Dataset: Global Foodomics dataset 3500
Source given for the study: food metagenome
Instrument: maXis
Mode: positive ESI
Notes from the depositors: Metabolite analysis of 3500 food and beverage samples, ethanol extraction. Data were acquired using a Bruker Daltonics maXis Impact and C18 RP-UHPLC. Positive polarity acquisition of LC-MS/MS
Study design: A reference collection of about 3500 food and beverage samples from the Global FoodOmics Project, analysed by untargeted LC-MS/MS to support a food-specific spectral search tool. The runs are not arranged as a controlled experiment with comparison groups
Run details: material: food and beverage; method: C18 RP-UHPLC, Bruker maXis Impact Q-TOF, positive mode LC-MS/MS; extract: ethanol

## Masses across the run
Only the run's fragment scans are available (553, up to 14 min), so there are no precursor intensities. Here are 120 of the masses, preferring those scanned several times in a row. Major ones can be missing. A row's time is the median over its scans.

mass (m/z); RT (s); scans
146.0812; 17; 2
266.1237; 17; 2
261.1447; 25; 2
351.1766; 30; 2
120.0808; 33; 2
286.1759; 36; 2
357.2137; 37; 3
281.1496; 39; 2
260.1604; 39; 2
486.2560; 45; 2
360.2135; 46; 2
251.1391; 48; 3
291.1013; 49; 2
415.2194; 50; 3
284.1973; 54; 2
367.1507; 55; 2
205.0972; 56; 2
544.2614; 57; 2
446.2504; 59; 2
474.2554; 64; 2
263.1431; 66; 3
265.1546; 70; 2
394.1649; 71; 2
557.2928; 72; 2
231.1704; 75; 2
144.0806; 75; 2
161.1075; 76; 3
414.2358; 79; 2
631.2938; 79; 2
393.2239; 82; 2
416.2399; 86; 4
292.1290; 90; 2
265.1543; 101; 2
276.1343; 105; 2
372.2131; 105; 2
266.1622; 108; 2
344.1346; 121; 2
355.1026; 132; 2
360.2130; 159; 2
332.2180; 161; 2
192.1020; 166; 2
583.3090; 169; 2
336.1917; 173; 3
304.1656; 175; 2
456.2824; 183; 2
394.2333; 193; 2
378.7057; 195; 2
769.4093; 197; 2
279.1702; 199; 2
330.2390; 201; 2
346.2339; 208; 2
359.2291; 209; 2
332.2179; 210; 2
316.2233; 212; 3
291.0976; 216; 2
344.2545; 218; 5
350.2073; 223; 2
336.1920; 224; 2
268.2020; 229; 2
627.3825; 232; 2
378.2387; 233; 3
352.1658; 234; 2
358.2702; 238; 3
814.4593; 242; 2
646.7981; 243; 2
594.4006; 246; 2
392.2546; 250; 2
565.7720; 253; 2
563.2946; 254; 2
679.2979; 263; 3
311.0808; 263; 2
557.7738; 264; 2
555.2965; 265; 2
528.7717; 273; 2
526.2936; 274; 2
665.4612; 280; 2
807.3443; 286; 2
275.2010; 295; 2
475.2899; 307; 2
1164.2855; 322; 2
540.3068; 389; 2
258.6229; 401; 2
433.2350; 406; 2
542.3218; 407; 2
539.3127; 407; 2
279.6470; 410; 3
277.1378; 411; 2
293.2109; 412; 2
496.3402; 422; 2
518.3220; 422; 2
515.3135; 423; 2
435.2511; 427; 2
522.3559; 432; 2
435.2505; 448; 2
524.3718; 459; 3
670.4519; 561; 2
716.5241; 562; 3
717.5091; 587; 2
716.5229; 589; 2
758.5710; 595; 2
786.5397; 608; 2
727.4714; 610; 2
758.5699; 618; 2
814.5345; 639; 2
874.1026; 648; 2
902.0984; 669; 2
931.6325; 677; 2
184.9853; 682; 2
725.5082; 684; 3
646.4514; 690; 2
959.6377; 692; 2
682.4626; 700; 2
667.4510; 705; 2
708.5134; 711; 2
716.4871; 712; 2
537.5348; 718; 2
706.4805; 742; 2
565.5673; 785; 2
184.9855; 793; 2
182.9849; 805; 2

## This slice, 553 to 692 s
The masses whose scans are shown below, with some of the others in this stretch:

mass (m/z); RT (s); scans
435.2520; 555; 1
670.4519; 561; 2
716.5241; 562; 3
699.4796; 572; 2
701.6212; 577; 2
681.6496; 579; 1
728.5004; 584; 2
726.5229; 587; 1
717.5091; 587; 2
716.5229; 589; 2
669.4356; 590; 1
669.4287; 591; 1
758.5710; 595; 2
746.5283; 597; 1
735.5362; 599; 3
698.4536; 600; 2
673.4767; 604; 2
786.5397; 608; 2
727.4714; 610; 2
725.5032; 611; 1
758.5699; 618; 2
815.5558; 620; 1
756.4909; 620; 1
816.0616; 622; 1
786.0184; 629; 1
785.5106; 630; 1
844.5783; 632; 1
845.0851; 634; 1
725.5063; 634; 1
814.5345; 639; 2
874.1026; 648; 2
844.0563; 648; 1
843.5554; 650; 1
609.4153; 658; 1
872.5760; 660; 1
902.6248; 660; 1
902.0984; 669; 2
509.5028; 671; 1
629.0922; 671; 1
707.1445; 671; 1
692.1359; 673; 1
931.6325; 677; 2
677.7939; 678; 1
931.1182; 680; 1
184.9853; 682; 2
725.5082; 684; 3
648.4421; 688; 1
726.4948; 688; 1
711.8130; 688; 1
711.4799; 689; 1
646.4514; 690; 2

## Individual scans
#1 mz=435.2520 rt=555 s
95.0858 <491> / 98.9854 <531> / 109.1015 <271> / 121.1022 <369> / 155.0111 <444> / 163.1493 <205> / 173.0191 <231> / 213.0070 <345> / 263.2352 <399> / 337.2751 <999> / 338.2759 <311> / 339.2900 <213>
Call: Losses from the precursor: H3PO4 to 337.2751. Fragments with one fitting formula: 109.1015 C8H13+, 95.0858 C7H11+.

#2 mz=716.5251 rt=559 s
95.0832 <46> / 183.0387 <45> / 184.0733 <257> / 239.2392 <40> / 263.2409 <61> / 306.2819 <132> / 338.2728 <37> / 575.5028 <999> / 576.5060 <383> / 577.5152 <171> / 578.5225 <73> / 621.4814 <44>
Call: The ion is C39H75NO8P+. (p = 0.93). Likely class: Glycerophospholipids. This scan alone may not settle the call.
Peaks: 184.0733 C5H15NO4P+; 575.5028 C37H67O4+

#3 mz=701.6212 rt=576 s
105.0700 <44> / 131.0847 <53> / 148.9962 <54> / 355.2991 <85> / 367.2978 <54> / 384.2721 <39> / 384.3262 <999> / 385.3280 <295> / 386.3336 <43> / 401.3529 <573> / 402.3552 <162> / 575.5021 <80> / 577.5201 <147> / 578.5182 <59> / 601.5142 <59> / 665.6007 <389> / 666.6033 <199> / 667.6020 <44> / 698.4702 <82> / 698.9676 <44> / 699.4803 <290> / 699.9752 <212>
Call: Best ion formula, uncertain: C44H81N2O4+. (p = 0.67). Likely class: Fatty Acyls.
Structure candidates for C44H80N2O4 [M+H]+, most likely first: CCCCCCC(O)CCCCCCCCCCC(=O)NCc1cccc(CNC(=O)CCCCCCCCCCC(O)CCCCCC)c1: 28%; CCCCCCC(O)CCCCCCCCCCC(=O)NCc1ccc(CNC(=O)CCCCCCCCCCC(O)CCCCCC)cc1: 17%; CCCCCCCC(O)CCCCCCCCCC(=O)NCc1cccc(CNC(=O)CCCCCCCCCC(O)CCCCCCC)c1: 3%; other: 52%
Peaks: 105.0700 C8H9+; 131.0847 C10H11+; 355.2991 C25H39O+; 367.2978 C26H39O+; 384.3262 C26H42NO+; 401.3529 C26H45N2O+; 575.5021 C37H67O4+; 577.5201 C37H69O4+; 666.6033 C44H78N2O2+•

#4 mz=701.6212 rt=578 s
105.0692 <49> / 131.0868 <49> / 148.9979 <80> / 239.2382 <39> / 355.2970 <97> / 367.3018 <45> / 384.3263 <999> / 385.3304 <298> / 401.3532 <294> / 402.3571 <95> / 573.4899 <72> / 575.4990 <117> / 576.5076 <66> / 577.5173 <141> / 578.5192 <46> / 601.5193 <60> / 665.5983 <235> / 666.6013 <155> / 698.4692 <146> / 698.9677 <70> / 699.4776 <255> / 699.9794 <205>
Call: Best ion formula, uncertain: C44H81N2O4+. (p = 0.67).
Structure candidates for C44H80N2O4 [M+H]+, most likely first: CCCCCCC(O)CCCCCCCCCCC(=O)NCc1cccc(CNC(=O)CCCCCCCCCCC(O)CCCCCC)c1: 28%; CCCCCCC(O)CCCCCCCCCCC(=O)NCc1ccc(CNC(=O)CCCCCCCCCCC(O)CCCCCC)cc1: 17%; CCCCCCCC(O)CCCCCCCCCC(=O)NCc1cccc(CNC(=O)CCCCCCCCCC(O)CCCCCCC)c1: 3%; other: 52%
Peaks: 105.0692 C8H9+; 384.3263 C26H42NO+; 401.3532 C26H45N2O+; 577.5173 C37H69O4+; 601.5193 C39H69O4+; 665.5983 C44H77N2O2+ (2 H2O lost)

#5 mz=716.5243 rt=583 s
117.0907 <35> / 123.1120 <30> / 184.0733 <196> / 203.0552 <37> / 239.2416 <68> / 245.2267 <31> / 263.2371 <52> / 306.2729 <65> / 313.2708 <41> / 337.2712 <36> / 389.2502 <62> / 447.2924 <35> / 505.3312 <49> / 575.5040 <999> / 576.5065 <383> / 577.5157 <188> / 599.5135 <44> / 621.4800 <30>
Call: The ion is C39H75NO8P+. This scan alone may not settle the call. (p = 0.96).
Peaks: 184.0733 C5H15NO4P+; 263.2371 C18H31O+; 575.5040 C37H67O4+; 599.5135 C36H72O4P+

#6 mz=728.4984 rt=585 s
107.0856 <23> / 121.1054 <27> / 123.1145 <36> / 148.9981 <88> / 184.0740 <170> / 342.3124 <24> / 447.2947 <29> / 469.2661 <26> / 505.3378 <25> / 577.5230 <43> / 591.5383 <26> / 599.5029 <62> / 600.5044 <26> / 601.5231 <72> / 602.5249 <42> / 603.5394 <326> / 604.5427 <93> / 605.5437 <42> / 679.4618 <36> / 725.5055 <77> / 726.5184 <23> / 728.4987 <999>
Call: Fragments with one fitting formula: 107.0856 C8H11+.

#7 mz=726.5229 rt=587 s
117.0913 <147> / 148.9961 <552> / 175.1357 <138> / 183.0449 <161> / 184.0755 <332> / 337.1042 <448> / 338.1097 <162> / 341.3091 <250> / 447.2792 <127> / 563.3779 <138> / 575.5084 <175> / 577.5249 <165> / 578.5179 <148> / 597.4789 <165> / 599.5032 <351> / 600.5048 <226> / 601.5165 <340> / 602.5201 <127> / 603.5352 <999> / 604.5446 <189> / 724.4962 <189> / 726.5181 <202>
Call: Losses from the precursor: C5H7NO3 to 597.4789. Fragments with one fitting formula: 117.0913 C6H13O2+.

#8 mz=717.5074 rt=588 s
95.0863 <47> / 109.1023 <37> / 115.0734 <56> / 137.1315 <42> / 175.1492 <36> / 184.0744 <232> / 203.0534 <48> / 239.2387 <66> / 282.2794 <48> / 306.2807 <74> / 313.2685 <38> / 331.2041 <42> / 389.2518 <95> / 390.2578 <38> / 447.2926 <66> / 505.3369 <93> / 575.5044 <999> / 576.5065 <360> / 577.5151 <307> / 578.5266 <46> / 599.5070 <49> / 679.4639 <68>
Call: Best ion formula, uncertain: C39H74O9P+. This scan alone may not settle the call. (p = 0.75).
Structure candidates for C39H73O9P [M+H]+, most likely first: Phosphatidyl ethanol, CCCCCCC=CCCCCCCCC(=O)OC(COC(=O)CCCCCCCC=CCCCCCCCC)COP(=O)(O)OCCO: 13%; CCCCCC=CCC=CCCCCCCCC(=O)OC(COC(=O)CCCCCCCCCCCCCCC)COP(=O)(O)OCCO (in silico): 5%; other: 82%
Peaks: 95.0863 C7H11+; 137.1315 C10H17+; 575.5044 C37H67O4+

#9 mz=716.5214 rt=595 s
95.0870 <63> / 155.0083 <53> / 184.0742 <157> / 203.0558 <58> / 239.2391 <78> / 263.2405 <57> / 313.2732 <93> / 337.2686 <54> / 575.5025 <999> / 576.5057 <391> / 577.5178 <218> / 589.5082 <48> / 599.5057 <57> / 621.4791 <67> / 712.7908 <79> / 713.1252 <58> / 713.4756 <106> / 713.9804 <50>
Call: The ion is C39H75NO8P+. (p = 0.95). Likely class: Glycerophospholipids. This scan alone may not settle the call.
Peaks: 313.2732 C19H37O3+; 575.5025 C37H67O4+; 577.5178 C37H69O4+

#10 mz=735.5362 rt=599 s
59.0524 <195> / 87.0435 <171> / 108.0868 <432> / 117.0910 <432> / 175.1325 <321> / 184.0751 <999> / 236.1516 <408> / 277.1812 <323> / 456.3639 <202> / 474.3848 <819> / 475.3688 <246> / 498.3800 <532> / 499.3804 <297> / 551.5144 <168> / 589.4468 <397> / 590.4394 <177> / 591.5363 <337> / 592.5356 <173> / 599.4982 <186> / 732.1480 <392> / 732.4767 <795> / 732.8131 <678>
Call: Fragments with one fitting formula: 117.0910 C6H13O2+, 87.0435 C4H7O2+.

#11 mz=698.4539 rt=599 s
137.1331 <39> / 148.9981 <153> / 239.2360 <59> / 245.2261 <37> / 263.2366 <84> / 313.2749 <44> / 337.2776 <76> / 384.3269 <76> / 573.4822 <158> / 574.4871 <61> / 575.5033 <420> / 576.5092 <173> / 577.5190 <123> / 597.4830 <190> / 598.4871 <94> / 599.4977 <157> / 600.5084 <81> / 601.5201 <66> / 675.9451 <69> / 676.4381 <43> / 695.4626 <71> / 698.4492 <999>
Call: Fragments with one fitting formula: 137.1331 C10H17+.

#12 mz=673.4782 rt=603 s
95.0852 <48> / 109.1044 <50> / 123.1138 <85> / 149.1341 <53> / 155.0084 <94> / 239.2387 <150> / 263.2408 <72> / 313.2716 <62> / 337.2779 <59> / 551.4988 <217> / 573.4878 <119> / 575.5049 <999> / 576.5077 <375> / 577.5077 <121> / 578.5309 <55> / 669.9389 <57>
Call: Likely CCCCCCC=CCCCCCCCC(=O)OCC(COP(=O)(O)OCC)OC(=O)CCCCCCCC=CCCCCCC or a close isomer (C37H69O8P, [M+H]+). This scan alone may not settle the call. (p = 0.84).
Structure candidates for C37H69O8P [M+H]+, most likely first: CCCCCCC=CCCCCCCCC(=O)OCC(COP(=O)(O)OCC)OC(=O)CCCCCCCC=CCCCCCC: 44%; CCCCCC=CCCCCCCCC(=O)OCC(COP(=O)(O)OCC)OC(=O)CCCCCCCC=CCCCCCCC: 5%; CCCCCC=CCC=CCCCCCCCC(=O)OC(COC(=O)CCCCCCCCCCCCC)COP(=O)(O)OCC: 4%; CCCC=CCCCCCCCC(=O)OCC(COP(=O)(O)OCC)OC(=O)CCCCCCCC=CCCCCCCCCC: 3%; other: 44%
Peaks: 95.0852 C7H11+; 573.4878 C37H65O4+; 575.5049 C37H67O4+ (H3PO4 lost)

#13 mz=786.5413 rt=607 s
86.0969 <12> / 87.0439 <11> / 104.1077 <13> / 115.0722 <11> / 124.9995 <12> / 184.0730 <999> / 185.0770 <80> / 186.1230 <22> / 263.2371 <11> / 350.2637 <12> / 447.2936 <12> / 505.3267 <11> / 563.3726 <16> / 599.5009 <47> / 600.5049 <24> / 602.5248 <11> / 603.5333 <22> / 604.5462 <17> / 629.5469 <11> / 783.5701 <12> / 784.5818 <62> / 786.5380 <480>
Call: Best ion formula, uncertain: C46H77NO7P+. This scan alone may not settle the call. (p = 0.67).
Peaks: 184.0730 C5H15NO4P+; 599.5009 C39H67O4+; 786.5380 precursor

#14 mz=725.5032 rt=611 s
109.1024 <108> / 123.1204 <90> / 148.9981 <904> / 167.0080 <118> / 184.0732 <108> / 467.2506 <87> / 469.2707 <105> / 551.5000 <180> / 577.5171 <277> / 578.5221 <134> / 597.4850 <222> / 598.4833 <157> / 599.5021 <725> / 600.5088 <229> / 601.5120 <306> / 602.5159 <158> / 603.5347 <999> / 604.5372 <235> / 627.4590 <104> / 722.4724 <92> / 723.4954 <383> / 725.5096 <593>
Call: Best ion formula, uncertain: C41H72O8P+. What was isolated is the M+2 isotope of that ion. (p = 0.71)

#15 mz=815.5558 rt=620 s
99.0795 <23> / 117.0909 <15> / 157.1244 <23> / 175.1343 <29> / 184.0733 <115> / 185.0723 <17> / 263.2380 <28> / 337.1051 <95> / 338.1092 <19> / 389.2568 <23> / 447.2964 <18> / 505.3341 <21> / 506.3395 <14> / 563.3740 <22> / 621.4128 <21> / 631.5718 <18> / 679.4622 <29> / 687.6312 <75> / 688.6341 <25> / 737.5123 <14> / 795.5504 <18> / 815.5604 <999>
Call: Losses from the precursor: HF to 795.5504. Fragments with one fitting formula: 117.0909 C6H13O2+.

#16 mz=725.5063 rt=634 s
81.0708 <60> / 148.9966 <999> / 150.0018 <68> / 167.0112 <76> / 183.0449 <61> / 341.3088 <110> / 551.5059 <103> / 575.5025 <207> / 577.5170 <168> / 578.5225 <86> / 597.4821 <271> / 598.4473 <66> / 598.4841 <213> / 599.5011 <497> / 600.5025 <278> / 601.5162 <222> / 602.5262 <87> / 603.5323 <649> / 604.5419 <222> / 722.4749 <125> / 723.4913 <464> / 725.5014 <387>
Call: C39H75NaO8P+; most likely C39H75O8P as [M+Na]+. No structure assigned. (p = 0.94). Likely class: Glycerophospholipids.
Peaks: 148.9966 C2H7NaO4P+; 183.0449 C12H7O2+; 599.5011 C37H68NaO4+; 601.5162 C37H70NaO4+; 603.5323 C37H72NaO4+; 725.5014 precursor

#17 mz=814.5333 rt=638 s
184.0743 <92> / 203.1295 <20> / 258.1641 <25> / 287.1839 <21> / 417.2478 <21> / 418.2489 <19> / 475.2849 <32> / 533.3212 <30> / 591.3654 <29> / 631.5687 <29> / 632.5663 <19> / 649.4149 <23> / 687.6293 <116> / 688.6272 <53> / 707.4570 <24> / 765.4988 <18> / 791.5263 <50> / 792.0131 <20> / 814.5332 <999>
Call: Best ion formula, uncertain: C45H78NNaO8P+. This ion alone may not settle the call.

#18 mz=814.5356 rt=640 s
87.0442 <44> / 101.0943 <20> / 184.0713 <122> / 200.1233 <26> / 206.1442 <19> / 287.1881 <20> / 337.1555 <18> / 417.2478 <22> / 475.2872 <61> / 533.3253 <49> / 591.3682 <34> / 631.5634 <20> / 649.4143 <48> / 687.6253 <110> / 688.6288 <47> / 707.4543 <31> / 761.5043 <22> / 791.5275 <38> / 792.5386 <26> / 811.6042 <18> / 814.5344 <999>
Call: Best ion formula, uncertain: C47H77NO8P+. This scan alone may not settle the call.

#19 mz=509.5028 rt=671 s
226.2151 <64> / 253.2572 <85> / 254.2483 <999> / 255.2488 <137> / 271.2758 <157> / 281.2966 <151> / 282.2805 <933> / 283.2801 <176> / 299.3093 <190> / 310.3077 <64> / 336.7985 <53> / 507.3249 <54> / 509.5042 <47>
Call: Best ion formula, uncertain: C32H65N2O2+. This scan alone may not settle the call.

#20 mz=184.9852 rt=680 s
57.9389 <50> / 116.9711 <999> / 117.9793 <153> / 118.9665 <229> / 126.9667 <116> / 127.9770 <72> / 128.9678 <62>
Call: Likely inorganic or metal-containing ion. (p = 0.80)

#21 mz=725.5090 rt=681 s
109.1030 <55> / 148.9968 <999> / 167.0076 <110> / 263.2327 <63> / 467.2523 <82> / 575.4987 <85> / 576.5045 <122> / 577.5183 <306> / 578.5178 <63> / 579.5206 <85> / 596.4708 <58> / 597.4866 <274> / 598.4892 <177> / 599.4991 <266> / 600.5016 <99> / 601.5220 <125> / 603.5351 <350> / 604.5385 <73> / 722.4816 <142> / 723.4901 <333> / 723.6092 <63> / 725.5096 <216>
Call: C39H75NaO8P+; most likely C39H75O8P as [M+Na]+. No structure assigned. (p = 0.96). Likely class: Glycerophospholipids.
Peaks: 148.9968 C2H7NaO4P+; 167.0076 C2H9NaO5P+; 467.2523 C23H41NaO6P+; 575.4987 C35H68NaO4+; 599.4991 C37H68NaO4+; 725.5096 precursor

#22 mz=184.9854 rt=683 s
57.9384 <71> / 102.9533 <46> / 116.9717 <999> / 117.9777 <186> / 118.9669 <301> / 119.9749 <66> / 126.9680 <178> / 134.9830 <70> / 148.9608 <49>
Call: Likely inorganic or metal-containing ion. (p = 0.80)

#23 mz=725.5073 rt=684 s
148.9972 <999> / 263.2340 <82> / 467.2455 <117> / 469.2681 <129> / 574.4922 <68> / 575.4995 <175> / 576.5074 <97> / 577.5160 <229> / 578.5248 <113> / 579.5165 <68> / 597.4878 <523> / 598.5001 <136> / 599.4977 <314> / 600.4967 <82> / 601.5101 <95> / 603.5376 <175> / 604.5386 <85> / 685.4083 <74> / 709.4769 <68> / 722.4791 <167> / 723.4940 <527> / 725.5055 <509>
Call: C39H75NaO8P+; most likely C39H75O8P as [M+Na]+. No structure assigned.

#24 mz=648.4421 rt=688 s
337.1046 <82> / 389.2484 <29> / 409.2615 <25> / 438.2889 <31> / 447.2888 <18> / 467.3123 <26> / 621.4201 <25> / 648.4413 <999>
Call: Best ion formula, uncertain: C39H63NNaO3S+. This scan alone may not settle the call.

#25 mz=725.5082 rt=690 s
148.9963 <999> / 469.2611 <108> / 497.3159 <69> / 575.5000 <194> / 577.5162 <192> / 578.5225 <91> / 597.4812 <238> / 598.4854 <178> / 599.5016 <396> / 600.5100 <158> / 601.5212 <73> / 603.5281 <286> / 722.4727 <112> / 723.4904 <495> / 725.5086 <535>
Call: The ion is C39H75NaO8P+.

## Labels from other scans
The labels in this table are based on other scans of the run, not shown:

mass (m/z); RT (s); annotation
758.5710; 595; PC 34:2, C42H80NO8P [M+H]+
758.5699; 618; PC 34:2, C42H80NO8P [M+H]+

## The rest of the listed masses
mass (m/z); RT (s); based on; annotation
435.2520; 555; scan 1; unlabelled
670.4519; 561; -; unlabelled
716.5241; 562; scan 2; probably C39H75NO8P+
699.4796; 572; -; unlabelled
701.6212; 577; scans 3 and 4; tentatively C44H81N2O4+
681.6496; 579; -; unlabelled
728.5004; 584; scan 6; unlabelled
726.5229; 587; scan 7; unlabelled
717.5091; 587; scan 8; tentatively C39H74O9P+
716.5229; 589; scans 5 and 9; probably C39H75NO8P+
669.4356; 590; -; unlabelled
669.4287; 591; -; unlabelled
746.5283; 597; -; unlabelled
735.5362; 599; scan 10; unlabelled
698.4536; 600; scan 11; unlabelled
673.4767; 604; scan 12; likely CCCCCCC=CCCCCCCCC(=O)OCC(COP(=O)(O)OCC)OC(=O)CCCCCCCC=CCCCCCC or an isomer, C37H69O8P [M+H]+
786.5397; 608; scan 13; tentatively C46H77NO7P+
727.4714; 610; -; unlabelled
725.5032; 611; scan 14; perhaps an isotope peak of C41H72O8P+
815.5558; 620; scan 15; unlabelled
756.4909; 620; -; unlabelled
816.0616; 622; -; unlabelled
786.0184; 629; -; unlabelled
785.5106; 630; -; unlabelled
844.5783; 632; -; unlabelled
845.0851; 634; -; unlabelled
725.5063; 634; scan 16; probably C39H75O8P [M+Na]+
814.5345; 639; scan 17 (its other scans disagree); tentatively C45H78NNaO8P+
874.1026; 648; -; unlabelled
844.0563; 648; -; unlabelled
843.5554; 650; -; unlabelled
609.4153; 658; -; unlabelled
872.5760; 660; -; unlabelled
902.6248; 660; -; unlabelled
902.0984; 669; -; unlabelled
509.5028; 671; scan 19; tentatively C32H65N2O2+
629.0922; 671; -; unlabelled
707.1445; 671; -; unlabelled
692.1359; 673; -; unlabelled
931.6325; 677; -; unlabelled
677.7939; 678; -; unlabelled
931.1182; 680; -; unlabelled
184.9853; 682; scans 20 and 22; probably an inorganic or metal-containing ion
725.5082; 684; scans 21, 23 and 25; probably C39H75O8P [M+Na]+
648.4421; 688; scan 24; tentatively C39H63NNaO3S+
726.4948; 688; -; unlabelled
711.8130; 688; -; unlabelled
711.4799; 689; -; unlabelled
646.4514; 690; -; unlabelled